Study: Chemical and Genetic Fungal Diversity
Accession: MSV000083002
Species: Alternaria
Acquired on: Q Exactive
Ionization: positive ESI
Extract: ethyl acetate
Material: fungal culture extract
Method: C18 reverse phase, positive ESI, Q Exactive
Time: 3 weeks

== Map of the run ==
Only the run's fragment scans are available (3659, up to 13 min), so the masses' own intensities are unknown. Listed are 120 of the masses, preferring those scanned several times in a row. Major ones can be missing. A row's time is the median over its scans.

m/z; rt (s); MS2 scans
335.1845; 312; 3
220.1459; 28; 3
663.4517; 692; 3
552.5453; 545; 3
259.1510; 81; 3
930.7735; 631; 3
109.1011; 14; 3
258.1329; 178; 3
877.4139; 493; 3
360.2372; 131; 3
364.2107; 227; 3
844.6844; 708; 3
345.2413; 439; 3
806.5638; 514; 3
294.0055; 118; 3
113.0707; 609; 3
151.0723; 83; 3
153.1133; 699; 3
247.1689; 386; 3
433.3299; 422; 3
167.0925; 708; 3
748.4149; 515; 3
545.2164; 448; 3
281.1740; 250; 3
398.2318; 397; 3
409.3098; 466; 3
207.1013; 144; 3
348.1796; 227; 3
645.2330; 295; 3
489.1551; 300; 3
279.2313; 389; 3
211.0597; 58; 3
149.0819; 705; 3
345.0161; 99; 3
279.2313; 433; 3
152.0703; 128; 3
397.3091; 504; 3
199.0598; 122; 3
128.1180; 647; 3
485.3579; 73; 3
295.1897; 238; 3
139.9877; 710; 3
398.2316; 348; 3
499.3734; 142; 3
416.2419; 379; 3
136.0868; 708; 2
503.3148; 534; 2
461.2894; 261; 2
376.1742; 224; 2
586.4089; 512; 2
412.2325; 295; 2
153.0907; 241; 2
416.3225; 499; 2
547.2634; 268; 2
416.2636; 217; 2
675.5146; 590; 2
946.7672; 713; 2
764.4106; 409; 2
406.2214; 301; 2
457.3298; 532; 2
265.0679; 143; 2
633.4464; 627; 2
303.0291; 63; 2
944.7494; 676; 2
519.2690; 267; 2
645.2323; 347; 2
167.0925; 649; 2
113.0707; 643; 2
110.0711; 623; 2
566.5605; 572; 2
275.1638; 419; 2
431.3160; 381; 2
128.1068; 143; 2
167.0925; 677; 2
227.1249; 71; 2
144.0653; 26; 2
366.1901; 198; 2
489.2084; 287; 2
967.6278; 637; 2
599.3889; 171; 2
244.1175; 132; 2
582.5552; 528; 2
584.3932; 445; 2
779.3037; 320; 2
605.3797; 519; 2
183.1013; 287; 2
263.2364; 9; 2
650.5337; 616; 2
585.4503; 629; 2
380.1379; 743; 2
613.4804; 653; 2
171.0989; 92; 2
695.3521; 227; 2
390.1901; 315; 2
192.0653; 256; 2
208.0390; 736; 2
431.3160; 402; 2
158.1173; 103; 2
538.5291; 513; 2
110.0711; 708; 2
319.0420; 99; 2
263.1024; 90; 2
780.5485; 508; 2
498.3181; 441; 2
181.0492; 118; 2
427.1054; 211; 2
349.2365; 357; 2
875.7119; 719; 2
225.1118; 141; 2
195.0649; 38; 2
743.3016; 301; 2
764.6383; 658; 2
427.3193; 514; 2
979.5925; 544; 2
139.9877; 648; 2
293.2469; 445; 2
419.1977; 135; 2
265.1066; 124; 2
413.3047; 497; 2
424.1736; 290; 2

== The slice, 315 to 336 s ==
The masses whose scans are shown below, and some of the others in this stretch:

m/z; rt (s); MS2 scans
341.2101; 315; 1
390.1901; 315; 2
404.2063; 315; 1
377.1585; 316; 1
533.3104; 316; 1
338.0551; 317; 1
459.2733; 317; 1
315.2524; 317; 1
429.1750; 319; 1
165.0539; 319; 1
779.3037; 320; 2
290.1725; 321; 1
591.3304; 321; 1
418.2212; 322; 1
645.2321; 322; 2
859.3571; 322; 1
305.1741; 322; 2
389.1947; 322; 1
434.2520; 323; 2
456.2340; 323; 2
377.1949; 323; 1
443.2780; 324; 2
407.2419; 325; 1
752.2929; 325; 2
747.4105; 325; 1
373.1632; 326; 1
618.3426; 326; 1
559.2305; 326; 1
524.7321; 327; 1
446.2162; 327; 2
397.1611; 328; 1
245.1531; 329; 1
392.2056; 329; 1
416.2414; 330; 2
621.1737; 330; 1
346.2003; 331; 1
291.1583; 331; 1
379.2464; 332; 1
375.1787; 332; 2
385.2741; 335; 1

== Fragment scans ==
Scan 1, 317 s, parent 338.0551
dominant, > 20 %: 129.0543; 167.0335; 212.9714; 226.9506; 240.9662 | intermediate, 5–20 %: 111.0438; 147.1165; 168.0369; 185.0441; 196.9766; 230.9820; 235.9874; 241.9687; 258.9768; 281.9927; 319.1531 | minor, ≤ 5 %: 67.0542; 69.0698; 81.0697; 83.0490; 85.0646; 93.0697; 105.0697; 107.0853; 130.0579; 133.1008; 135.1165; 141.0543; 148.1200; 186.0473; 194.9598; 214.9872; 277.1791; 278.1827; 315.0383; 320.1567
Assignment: Reads as inorganic or metal-containing ion. This scan alone may not settle the call. Confidence 0.78.

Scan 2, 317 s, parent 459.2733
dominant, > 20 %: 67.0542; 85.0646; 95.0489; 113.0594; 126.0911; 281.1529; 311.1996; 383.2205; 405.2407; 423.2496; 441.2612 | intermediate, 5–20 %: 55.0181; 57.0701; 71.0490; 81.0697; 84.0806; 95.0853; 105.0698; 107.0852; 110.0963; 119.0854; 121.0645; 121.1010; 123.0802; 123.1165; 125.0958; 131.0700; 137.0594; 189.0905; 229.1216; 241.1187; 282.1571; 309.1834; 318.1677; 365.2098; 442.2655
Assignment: Likely formula C27H38O6 ([M+H]+, ion C27H39O6+). Confidence 0.72.

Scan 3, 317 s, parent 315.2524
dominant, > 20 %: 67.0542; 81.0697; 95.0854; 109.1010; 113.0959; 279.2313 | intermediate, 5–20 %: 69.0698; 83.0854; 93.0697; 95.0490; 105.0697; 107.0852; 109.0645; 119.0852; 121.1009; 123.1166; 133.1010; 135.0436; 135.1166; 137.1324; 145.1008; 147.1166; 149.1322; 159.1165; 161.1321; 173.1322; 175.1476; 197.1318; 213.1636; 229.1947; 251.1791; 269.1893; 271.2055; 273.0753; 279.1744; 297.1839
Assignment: Likely formula C18H34O4 ([M+H]+, ion C18H35O4+). Confidence 0.84. Likely class: Fatty Acyls.

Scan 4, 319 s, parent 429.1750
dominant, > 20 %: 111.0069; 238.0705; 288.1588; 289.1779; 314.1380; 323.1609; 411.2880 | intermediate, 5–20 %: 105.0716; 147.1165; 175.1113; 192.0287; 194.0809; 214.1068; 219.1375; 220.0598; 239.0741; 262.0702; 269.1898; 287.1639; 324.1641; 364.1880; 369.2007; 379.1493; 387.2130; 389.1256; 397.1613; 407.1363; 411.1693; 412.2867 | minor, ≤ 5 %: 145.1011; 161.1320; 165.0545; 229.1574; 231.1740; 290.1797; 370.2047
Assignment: By mass alone: 147.1165 C11H15+, 111.0069 C5H3O3+.

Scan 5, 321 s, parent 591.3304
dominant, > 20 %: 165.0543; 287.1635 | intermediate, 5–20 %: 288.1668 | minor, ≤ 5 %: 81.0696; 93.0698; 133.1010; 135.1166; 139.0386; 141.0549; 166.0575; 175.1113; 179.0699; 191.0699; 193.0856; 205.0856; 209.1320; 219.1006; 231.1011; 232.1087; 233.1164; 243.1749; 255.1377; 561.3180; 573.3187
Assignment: Precursor ion composition C36H47O7+; no structure assigned.

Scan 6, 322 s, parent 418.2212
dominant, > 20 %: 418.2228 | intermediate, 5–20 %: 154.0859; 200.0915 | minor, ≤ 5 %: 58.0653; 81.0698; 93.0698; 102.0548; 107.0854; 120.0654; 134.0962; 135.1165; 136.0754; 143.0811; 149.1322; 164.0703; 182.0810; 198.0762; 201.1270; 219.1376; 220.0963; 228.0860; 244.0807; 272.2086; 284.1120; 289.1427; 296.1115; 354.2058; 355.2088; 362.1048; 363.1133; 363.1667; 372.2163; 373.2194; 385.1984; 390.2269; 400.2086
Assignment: The ion is C23H32NO6+. Confidence 0.99.

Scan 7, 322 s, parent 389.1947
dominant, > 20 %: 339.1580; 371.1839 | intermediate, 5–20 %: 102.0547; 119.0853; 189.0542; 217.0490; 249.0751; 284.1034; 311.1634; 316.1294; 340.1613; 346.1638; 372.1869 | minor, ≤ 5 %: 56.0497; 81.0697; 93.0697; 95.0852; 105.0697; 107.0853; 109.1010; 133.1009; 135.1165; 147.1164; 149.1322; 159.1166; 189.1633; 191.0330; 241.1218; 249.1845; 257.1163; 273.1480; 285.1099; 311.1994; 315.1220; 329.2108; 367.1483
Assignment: The ion is C22H29O6+. Confidence 0.99.

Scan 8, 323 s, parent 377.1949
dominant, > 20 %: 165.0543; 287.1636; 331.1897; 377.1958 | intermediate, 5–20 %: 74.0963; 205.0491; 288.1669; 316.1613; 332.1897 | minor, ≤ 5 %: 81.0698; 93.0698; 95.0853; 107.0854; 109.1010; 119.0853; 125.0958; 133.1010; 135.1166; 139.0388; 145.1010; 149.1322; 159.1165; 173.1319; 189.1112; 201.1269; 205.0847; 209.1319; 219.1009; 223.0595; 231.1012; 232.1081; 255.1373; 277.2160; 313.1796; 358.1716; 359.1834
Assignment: Likely formula C21H28O6 ([M+H]+, ion C21H29O6+). Confidence 0.89.

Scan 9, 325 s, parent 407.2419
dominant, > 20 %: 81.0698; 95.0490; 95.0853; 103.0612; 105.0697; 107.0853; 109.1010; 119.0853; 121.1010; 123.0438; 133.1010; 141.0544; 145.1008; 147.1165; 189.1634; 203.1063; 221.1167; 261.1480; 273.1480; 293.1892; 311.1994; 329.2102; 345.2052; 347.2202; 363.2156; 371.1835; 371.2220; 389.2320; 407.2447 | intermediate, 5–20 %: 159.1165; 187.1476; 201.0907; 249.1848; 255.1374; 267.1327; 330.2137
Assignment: Likely formula C23H34O6 ([M+H]+, ion C23H35O6+). Confidence 0.94. Likely class: Prenol lipids.

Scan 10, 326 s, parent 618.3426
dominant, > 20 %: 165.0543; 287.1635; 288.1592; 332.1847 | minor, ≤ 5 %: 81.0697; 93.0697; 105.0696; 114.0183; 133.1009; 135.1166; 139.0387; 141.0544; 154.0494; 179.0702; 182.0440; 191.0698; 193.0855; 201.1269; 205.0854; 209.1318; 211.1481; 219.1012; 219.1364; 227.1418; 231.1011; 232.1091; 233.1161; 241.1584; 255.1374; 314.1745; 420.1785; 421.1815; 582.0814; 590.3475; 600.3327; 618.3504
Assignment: Candidate ion formulas, none certain: C37H48NO7+, score 0.42.

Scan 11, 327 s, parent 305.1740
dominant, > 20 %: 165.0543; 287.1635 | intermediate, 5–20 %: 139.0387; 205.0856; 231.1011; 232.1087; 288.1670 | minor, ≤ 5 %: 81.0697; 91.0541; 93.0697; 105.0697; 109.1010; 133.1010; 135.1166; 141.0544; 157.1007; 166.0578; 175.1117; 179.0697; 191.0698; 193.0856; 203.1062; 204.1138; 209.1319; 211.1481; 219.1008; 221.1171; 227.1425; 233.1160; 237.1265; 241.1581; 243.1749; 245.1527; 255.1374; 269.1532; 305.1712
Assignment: Likely formula C18H24O4 ([M+H]+, ion C18H25O4+). Confidence 0.97.
Ranked candidates for C18H24O4 [M+H]+:
  solanapyrone E, COc1cc(C2C(C)C=CC3CCCCC32)oc(=O)c1CO, p=0.06
  prosolanapyrone II, CC=CC=CCCCCC=Cc1cc(OC)c(CO)c(=O)o1, p=0.06
  something else, p=0.88

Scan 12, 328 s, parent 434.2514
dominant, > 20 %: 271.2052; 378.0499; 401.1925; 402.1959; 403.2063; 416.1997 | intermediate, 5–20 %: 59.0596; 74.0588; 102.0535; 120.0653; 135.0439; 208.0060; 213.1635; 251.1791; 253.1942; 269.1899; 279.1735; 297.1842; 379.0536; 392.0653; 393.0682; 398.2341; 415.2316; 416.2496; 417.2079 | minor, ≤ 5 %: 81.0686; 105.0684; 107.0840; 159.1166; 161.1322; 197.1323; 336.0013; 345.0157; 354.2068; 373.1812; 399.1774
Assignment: Best ion formula, uncertain: C24H36NO6+. This scan alone may not settle the call. Some main peaks are unassigned, so the spectrum may be mixed.

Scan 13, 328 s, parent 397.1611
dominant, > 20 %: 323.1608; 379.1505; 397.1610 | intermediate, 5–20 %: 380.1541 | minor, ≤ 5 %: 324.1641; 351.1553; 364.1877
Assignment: Likely formula C21H26O6 ([M+Na]+, ion C21H26NaO6+). Confidence 0.97.
Ranked candidates for C21H26O6 [M+Na]+:
  Ganotheaecoloid F, CC1=C(CCC(=CC(=O)c2cc(O)ccc2O)C(=O)O)C(C)(C)C(O)CC1, p=0.16
  Cochlearol O, CC1(C)C(O)CC=C2CC(CC(=O)c3cc(O)ccc3O)(C(=O)O)CCC21, p=0.05
  something else, p=0.79

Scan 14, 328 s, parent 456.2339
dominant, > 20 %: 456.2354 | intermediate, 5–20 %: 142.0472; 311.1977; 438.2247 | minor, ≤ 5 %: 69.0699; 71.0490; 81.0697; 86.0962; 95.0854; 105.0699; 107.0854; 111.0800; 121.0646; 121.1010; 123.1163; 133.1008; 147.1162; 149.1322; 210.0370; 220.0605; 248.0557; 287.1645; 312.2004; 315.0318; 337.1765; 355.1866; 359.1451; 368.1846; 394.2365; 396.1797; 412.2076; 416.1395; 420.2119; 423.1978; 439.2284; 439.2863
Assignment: Likely formula C24H35NO6 ([M+Na]+, ion C24H35NNaO6+). Confidence 0.92.

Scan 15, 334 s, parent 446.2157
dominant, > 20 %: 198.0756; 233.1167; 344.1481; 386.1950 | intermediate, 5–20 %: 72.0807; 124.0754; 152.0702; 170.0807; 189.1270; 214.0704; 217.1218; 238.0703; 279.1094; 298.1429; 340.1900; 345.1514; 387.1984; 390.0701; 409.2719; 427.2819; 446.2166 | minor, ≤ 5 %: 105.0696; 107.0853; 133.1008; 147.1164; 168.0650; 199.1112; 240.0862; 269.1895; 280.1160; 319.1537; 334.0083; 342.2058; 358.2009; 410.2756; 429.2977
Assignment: The ion is C24H32NO7+. Confidence 0.96.

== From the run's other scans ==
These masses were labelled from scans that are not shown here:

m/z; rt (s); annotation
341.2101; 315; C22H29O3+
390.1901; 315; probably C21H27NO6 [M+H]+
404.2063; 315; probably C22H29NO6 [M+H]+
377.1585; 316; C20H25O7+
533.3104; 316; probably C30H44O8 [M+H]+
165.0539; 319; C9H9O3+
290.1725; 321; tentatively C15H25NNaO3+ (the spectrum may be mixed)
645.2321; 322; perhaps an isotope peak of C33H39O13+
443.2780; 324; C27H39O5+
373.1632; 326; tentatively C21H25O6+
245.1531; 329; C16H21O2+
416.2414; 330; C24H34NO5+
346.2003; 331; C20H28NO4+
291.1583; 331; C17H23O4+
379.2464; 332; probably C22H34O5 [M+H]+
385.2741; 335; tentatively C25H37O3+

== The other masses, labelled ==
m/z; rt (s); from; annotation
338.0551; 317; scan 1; probably an inorganic or metal-containing ion
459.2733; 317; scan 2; probably C27H38O6 [M+H]+
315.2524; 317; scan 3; probably C18H34O4 [M+H]+
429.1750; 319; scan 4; unlabelled
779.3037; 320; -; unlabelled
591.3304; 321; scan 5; C36H47O7+
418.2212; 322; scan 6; C23H32NO6+
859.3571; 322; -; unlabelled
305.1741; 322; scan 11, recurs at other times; probably C18H24O4 [M+H]+ (perhaps background, or a peak's tail)
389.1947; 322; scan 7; C22H29O6+
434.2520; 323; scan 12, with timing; probably [M+H]+ of the molecule that gives 456.2340 (C24H35NO6)
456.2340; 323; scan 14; probably C24H35NO6 [M+Na]+
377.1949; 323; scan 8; probably C21H28O6 [M+H]+
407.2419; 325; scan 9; probably C23H34O6 [M+H]+
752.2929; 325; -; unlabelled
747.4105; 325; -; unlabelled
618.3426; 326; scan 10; unlabelled
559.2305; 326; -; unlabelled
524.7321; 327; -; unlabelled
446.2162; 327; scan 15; C24H32NO7+
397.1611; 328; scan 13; probably C21H26O6 [M+Na]+
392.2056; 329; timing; probably [M+NH4]+ of the molecule that gives 397.1611 (C21H26O6)
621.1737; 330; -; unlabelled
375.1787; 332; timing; probably [M+H]+ of the molecule that gives 397.1611 (C21H26O6)

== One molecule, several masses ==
- At 323 s, 2 masses probably come from one molecule, C24H35NO6: 456.2340 [M+Na]+ and 434.2520 [M+H]+.
- At 328 s, 3 masses probably come from one molecule, C21H26O6: 397.1611 [M+Na]+, 375.1787 [M+H]+ and 392.2056 [M+NH4]+.